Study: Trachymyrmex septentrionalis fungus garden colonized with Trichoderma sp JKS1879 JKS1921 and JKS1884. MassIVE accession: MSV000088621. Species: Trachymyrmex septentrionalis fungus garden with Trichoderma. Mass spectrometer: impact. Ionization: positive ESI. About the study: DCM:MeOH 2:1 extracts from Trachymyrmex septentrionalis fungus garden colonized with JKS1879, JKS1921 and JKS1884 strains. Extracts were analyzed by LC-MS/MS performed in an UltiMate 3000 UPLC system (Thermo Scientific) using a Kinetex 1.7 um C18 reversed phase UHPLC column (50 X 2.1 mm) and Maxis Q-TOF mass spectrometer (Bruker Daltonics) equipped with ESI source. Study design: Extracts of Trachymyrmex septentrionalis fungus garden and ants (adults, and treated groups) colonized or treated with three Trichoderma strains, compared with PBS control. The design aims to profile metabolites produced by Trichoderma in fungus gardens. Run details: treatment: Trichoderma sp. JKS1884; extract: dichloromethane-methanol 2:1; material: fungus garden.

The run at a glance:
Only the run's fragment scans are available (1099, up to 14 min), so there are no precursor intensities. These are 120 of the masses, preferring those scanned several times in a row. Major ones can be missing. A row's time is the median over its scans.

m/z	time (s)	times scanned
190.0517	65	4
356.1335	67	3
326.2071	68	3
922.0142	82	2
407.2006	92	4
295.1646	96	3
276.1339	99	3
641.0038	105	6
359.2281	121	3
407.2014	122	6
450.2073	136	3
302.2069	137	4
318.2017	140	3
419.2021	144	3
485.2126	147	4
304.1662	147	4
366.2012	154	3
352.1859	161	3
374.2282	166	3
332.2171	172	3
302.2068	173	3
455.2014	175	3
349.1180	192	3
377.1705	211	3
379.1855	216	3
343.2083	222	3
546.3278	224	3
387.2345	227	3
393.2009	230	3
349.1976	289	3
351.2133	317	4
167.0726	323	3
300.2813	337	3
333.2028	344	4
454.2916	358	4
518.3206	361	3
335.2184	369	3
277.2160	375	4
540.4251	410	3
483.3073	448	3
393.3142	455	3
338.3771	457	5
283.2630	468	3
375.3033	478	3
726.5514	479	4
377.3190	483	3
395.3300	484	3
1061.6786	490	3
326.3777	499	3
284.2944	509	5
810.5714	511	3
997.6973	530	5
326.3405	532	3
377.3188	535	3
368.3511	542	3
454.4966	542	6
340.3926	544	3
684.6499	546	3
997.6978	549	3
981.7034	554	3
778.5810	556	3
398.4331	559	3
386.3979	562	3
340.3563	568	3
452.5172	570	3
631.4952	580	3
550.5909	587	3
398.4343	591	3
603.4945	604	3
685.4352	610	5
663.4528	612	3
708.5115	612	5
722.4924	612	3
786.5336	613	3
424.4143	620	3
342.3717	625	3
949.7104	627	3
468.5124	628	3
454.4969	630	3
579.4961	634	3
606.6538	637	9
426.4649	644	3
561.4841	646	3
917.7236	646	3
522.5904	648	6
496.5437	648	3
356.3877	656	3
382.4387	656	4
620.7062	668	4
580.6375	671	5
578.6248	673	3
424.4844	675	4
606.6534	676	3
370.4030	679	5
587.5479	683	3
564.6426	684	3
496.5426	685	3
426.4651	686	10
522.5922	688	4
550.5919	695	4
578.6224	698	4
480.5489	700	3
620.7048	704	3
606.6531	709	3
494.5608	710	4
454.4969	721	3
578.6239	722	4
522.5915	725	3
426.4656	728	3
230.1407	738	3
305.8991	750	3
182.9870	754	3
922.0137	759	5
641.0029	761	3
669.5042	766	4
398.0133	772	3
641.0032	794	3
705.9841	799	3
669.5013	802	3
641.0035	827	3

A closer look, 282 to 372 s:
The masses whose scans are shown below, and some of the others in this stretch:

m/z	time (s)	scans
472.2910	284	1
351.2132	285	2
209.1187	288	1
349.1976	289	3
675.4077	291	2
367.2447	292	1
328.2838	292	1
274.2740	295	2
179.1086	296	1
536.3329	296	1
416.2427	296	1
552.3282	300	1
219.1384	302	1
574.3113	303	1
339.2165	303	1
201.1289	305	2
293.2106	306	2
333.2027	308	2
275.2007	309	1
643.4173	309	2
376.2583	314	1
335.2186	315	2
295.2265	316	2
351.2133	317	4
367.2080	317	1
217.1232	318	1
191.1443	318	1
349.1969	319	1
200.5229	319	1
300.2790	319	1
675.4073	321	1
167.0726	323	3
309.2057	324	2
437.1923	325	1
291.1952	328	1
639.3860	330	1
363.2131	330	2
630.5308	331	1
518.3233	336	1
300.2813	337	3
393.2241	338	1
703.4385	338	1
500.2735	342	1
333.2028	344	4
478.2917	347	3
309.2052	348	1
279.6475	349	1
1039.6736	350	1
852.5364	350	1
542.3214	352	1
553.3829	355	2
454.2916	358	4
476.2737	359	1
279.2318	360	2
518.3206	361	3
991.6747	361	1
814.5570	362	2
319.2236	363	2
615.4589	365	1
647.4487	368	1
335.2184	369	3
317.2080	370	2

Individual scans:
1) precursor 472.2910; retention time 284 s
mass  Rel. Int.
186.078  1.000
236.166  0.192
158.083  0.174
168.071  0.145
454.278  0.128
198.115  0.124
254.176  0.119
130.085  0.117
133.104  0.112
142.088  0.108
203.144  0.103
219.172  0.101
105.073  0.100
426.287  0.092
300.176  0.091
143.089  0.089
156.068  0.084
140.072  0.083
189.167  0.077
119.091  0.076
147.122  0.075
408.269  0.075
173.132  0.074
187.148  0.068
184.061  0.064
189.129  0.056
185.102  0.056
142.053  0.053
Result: Best ion formula, uncertain: C24H42NO8+.
Peaks: 140.072: C7H10NO2+ | 184.061: C8H10NO4+ | 186.078: C8H12NO4+ | 187.148: C14H19+ | 189.129: C13H17O+ | 198.115: C10H16NO3+ | 203.144: C14H19O+ | 236.166: C14H22NO2+ | 254.176: C14H24NO3+ | 426.287: C23H40NO6+ loss of CH2O2

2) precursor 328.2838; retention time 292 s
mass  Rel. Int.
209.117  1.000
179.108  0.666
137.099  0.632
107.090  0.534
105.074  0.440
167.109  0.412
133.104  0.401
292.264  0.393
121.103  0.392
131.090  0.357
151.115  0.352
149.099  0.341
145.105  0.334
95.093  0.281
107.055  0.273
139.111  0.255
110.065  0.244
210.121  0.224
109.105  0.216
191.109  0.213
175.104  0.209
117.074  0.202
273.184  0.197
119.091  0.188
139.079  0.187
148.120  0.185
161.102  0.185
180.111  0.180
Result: Best ion formula, uncertain: C19H38NO3+. Much of the strong signal is not assigned to this ion.

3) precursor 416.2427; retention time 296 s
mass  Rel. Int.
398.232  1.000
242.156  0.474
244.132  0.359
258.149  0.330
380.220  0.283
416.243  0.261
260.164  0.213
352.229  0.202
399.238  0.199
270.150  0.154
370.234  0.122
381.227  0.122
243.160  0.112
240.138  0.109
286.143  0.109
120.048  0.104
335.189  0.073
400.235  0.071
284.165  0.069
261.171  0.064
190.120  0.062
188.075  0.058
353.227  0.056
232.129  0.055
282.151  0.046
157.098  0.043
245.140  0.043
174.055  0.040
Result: Composition C24H34NO5+; not identified further.
Peaks: 174.055: C10H8NO2+ | 240.138: C13H20O4+• | 242.156: C16H20NO+ | 245.140: C12H21O5+ | 258.149: C16H20NO2+ | 261.171: C13H25O5+ | 270.150: C17H20NO2+ | 282.151: C18H20NO2+ | 284.165: C18H22NO2+ | 335.189: C19H27O5+ loss of C5H7N | 352.229: C23H30NO2+ loss of CH2O2 + H2O | 398.232: C24H32NO4+ loss of H2O | 416.243: C24H34NO5+ (precursor)

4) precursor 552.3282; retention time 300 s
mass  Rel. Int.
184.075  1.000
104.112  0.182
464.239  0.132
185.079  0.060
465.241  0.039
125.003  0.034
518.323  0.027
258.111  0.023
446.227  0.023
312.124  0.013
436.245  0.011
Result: C26H51NO9P+; most likely C26H50NO9P as [M+H]+. No structure assigned. Class: Glycerophospholipids.
Peaks: 184.075: C5H15NO4P+

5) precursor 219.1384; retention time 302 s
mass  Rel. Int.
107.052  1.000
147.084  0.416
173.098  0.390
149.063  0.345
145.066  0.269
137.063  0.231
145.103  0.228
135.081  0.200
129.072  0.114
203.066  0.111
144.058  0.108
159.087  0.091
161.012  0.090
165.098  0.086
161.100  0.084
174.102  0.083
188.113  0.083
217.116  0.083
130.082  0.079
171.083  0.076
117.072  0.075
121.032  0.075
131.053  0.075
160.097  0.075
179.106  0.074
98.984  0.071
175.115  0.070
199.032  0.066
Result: Best ion formula, uncertain: C14H19O2+. Much of the strong signal is not assigned to this ion.

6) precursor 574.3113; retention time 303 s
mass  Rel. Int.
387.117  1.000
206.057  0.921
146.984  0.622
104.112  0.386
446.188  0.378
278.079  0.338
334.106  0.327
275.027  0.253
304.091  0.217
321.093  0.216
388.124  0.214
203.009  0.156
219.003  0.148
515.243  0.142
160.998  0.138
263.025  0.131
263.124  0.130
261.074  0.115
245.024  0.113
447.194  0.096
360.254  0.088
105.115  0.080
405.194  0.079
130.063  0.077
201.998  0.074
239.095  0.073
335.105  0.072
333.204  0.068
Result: Elutes with scan 4, and the two masses fit one molecule, C26H50NO9P, as [M+H]+ there and [M+Na]+ here. Tentatively the lipid LPC 18:2;O2 (C26H50NO9P, [M+Na]+).
Peaks: 130.063: C7H9NNa+ | 160.998: C3H7NaO4P+ | 203.009: C5H9NaO5P+ | 206.057: C5H14NNaO4P+ | 219.003: C5H9NaO6P+ | 333.204: C18H30NaO4+ | 360.254: C20H35NNaO3+ | 387.117: C15H25NaO8P+ | 515.243: C23H41NaO9P+ loss of C3H9N

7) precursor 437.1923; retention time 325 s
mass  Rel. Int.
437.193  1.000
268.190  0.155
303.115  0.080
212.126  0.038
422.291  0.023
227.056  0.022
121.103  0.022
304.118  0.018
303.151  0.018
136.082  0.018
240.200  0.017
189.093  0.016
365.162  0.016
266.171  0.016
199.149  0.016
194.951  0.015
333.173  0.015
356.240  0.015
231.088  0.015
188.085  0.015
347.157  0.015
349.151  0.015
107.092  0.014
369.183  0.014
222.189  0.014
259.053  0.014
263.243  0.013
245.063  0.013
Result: Best ion formula, uncertain: C24H30NaO6+. This ion alone may not settle the call.

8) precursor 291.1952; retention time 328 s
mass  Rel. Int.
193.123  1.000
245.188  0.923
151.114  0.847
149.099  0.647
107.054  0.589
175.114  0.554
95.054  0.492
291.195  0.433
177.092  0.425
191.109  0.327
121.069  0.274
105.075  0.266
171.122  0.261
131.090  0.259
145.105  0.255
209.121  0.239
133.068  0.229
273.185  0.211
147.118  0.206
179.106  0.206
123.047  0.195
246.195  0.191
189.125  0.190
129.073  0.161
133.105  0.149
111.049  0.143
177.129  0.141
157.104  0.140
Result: Best ion formula, uncertain: C18H27O3+. This scan alone may not settle the call.

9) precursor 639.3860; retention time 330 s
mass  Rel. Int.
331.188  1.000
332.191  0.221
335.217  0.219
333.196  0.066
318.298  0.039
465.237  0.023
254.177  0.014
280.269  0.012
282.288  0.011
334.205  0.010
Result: Best ion formula, uncertain: C36H56NaO8+. This scan alone may not settle the call.
Peaks: 331.188: C18H28NaO4+

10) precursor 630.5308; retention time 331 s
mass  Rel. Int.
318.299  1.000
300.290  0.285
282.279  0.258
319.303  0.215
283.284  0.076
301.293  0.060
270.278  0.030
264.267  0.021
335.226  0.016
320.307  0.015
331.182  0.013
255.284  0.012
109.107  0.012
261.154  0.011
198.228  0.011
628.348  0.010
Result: Best ion formula, uncertain: C36H72NO7+.

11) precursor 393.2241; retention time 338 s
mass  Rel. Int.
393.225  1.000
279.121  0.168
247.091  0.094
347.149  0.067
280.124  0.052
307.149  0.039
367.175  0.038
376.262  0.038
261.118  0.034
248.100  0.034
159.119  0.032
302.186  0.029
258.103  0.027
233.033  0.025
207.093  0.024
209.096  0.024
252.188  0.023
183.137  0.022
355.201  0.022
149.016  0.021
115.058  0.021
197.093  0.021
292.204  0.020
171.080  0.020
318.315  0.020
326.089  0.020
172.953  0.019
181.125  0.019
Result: Best ion formula, uncertain: C20H34NaO6+.

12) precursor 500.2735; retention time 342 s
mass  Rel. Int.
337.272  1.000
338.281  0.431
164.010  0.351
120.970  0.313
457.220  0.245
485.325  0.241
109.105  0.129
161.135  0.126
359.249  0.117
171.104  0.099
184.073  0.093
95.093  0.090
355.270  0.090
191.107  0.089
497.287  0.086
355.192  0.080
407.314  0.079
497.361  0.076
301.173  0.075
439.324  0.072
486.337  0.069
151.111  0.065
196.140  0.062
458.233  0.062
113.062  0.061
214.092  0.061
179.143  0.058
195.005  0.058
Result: Best ion formula, uncertain: C23H44NNaO7P+. Class: Glycerophospholipids.
Peaks: 120.970: C2H2O4P+ | 151.111: C8H16NaO+ | 164.010: C2H8NNaO4P+ | 171.104: C9H15O3+ | 191.107: C12H15O2+ | 337.272: C19H38NaO3+ | 407.314: C23H44NaO4+ loss of NO3P | 458.233: C20H38NNaO7P+ loss of C3H6

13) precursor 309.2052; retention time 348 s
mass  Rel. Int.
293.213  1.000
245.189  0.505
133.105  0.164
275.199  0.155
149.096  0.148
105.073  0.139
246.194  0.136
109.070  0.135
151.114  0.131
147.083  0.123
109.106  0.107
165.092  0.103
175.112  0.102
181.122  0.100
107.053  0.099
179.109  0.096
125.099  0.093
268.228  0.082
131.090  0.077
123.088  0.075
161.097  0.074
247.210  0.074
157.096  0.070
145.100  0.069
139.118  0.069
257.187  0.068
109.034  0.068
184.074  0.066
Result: Best ion formula, uncertain: C18H29O4+. This scan alone may not settle the call.

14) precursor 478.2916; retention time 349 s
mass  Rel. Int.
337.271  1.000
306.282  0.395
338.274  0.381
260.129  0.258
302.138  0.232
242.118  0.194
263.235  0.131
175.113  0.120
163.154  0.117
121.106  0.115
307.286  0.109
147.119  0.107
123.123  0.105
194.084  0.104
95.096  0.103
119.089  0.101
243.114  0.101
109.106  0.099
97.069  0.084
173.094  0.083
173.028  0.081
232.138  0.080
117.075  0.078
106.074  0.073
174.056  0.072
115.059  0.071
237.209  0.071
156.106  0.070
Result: Composition C23H45NO7P+; not identified further.

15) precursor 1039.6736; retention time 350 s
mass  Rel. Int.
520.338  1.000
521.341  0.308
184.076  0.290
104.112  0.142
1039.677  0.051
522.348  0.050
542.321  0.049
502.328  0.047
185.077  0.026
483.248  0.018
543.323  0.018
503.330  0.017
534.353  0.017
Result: Best ion formula, uncertain: C52H101N2O14P2+. This scan alone may not settle the call. Much of the strong signal is not assigned to this ion.

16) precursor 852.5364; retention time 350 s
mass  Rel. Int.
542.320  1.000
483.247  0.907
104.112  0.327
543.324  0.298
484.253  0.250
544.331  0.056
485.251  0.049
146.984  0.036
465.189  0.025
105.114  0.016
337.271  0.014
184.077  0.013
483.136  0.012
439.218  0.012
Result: Best ion formula, uncertain: C44H80NNaO11P+.

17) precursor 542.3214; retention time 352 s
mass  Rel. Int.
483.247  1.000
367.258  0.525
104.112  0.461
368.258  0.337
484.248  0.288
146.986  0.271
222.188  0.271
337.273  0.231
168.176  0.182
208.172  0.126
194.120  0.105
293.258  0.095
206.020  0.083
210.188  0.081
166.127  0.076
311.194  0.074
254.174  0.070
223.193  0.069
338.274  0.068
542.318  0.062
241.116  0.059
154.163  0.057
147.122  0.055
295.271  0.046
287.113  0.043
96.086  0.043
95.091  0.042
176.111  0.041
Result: Best ion formula, uncertain: C28H49NO7P+.

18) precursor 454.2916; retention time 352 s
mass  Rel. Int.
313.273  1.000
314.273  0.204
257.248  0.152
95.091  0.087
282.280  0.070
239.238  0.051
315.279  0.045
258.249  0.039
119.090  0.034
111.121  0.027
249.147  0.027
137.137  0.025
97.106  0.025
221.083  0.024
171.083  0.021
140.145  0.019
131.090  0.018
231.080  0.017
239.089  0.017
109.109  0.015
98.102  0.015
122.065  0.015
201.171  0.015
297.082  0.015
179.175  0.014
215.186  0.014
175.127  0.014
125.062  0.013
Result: Fragments are those of a lysophosphatidylethanolamine. Mass fits LPE 16:0, C21H44NO7P, as [M+H]+. The spectrum gives chain length, not branching or attachment site.
Peaks: 239.238: C16H31O+ | 257.248: C16H33O2+ | 282.280: C18H36NO+ | 313.273: C19H37O3+ | 314.273: C18H36NO3+

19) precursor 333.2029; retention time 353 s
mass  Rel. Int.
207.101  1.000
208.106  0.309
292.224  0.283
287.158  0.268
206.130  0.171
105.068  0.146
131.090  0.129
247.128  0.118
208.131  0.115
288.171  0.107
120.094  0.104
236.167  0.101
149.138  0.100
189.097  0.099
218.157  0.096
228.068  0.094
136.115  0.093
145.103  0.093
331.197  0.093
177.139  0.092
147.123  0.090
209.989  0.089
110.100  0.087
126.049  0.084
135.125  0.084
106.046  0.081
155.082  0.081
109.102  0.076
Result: Best ion formula, uncertain: C18H30NaO4+. This ion alone may not settle the call.
Peaks: 109.102: C8H13+ | 120.094: C9H12+• | 145.103: C11H13+ | 207.101: C10H16NaO3+ | 288.171: C16H25NaO3+•

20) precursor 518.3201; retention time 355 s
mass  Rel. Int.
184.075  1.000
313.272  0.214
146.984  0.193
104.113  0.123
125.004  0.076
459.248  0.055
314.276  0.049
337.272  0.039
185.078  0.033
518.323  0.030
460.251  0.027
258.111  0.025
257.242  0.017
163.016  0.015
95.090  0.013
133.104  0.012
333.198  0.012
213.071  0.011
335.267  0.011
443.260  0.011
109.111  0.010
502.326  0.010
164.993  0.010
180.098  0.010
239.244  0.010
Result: Composition C24H50NNaO7P+; not identified further. Class: Glycerophospholipids.
Peaks: 459.248: C21H41NaO7P+ loss of C3H9N | 518.323: C24H50NNaO7P+ (precursor)

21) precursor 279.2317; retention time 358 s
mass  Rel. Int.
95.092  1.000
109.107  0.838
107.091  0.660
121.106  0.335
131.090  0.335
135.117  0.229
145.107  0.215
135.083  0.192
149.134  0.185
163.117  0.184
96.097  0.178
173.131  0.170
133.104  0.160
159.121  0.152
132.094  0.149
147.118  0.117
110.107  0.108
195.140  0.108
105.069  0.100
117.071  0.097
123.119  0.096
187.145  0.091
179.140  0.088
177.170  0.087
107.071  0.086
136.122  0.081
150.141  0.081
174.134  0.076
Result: Best ion formula, uncertain: C18H31O2+. This scan alone may not settle the call. Much of the strong signal is not assigned to this ion.

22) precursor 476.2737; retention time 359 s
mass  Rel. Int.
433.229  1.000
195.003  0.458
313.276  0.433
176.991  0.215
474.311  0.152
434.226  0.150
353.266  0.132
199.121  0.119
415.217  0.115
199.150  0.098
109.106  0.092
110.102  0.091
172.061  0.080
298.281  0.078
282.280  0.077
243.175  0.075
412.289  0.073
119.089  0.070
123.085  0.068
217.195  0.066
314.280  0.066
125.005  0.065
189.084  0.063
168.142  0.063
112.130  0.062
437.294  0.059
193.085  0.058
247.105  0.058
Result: Appears at about the same time as scan 18, and together they fit one molecule, C21H44NO7P, as [M+H]+ there and [M+Na]+ here. The ion is then C21H44NNaO7P+.

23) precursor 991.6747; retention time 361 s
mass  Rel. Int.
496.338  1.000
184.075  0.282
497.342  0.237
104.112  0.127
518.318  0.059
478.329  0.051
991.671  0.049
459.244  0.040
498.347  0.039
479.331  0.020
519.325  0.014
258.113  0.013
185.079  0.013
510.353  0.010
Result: Composition C48H101N2O14P2+; not identified further. Class: Glycerophospholipids.
Peaks: 184.075: C5H15NO4P+ | 991.671: C48H101N2O14P2+ (precursor)

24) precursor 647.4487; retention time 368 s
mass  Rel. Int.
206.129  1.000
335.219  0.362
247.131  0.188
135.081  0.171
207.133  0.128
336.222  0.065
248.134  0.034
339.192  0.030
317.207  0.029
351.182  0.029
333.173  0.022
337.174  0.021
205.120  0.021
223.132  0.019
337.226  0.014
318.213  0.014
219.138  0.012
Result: Best ion formula, uncertain: C36H64NaO8+.
Peaks: 135.081: C9H11O+ | 247.131: C13H20NaO3+ | 335.219: C18H32NaO4+

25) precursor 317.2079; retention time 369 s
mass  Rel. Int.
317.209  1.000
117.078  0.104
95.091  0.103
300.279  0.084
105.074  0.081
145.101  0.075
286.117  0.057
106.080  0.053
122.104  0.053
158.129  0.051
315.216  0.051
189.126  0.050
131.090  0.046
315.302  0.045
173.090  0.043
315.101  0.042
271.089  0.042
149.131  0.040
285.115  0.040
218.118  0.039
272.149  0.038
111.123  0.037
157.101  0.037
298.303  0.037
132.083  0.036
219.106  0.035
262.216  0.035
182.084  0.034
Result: Composition C18H30NaO3+; not identified further. This ion alone may not settle the call.

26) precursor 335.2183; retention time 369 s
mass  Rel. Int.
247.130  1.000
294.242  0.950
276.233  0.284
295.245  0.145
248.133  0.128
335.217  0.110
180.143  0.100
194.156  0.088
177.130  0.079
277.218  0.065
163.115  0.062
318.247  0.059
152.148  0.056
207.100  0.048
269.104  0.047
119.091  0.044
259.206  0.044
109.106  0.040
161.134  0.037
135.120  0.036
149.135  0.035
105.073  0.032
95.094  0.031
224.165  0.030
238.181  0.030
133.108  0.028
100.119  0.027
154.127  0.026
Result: Tentatively the lipid FA 18:2;O2 (C18H32O4, [M+Na]+). Much of the strong signal is not assigned to this ion.

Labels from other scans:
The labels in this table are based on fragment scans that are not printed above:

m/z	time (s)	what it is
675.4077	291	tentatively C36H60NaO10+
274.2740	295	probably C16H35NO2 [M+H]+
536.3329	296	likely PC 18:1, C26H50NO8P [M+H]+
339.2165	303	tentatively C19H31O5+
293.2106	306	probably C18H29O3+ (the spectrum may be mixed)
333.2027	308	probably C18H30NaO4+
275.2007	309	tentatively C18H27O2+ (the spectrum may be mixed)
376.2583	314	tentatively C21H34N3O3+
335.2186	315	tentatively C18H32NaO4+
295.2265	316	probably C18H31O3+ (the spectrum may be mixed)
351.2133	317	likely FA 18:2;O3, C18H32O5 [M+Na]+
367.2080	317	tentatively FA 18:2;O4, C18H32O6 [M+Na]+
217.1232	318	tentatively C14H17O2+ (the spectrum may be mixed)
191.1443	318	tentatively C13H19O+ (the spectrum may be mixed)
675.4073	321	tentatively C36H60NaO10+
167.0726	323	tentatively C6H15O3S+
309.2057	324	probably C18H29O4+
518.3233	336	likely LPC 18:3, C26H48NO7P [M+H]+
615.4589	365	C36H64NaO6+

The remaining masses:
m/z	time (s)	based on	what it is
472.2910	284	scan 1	tentatively C24H42NO8+
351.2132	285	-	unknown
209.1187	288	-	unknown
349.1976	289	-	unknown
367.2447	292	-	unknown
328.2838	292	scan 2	tentatively C19H38NO3+ (the spectrum may be mixed)
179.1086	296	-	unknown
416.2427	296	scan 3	C24H34NO5+
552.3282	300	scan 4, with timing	probably [M+H]+ of the molecule that gives 574.3113 (tentatively LPC 18:2;O2)
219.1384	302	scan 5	tentatively C14H19O2+ (the spectrum may be mixed)
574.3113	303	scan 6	tentatively LPC 18:2;O2, C26H50NO9P [M+Na]+
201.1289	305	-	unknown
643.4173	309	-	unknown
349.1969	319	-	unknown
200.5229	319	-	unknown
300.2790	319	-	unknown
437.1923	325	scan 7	tentatively C24H30NaO6+
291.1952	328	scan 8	tentatively C18H27O3+
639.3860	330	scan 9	tentatively C36H56NaO8+
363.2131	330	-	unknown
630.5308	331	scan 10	tentatively C36H72NO7+
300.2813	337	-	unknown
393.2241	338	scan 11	tentatively C20H34NaO6+
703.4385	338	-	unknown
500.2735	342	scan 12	tentatively C23H44NNaO7P+
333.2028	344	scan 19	tentatively C18H30NaO4+
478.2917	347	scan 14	probably C23H45NO7P+
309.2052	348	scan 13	tentatively C18H29O4+
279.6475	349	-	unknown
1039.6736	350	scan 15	tentatively C52H101N2O14P2+ (the spectrum may be mixed)
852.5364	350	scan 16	tentatively C44H80NNaO11P+
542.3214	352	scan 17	tentatively C28H49NO7P+
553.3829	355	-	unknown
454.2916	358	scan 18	LPE 16:0, C21H44NO7P [M+H]+
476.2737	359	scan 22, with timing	probably [M+Na]+ of the molecule that gives 454.2916 (LPE 16:0)
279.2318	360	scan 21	tentatively C18H31O2+ (the spectrum may be mixed)
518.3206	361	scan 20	C24H50NNaO7P+
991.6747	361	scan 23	C48H101N2O14P2+
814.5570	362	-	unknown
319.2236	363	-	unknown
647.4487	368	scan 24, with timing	probably [2M+Na]+ of the molecule that gives 335.2184 (tentatively FA 18:2;O2)
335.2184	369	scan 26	tentatively FA 18:2;O2, C18H32O4 [M+Na]+ (the spectrum may be mixed)
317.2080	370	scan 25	probably C18H30NaO3+

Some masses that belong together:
- At 303 s, 2 masses probably come from one molecule, tentatively LPC 18:2;O2 (C26H50NO9P): 574.3113 [M+Na]+ and 552.3282 [M+H]+.
- At 358 s, 2 masses probably come from one molecule, LPE 16:0 (C21H44NO7P): 454.2916 [M+H]+ and 476.2737 [M+Na]+.
- At 369 s, 2 masses probably come from one molecule, tentatively FA 18:2;O2 (C18H32O4): 335.2184 [M+Na]+ and 647.4487 [2M+Na]+.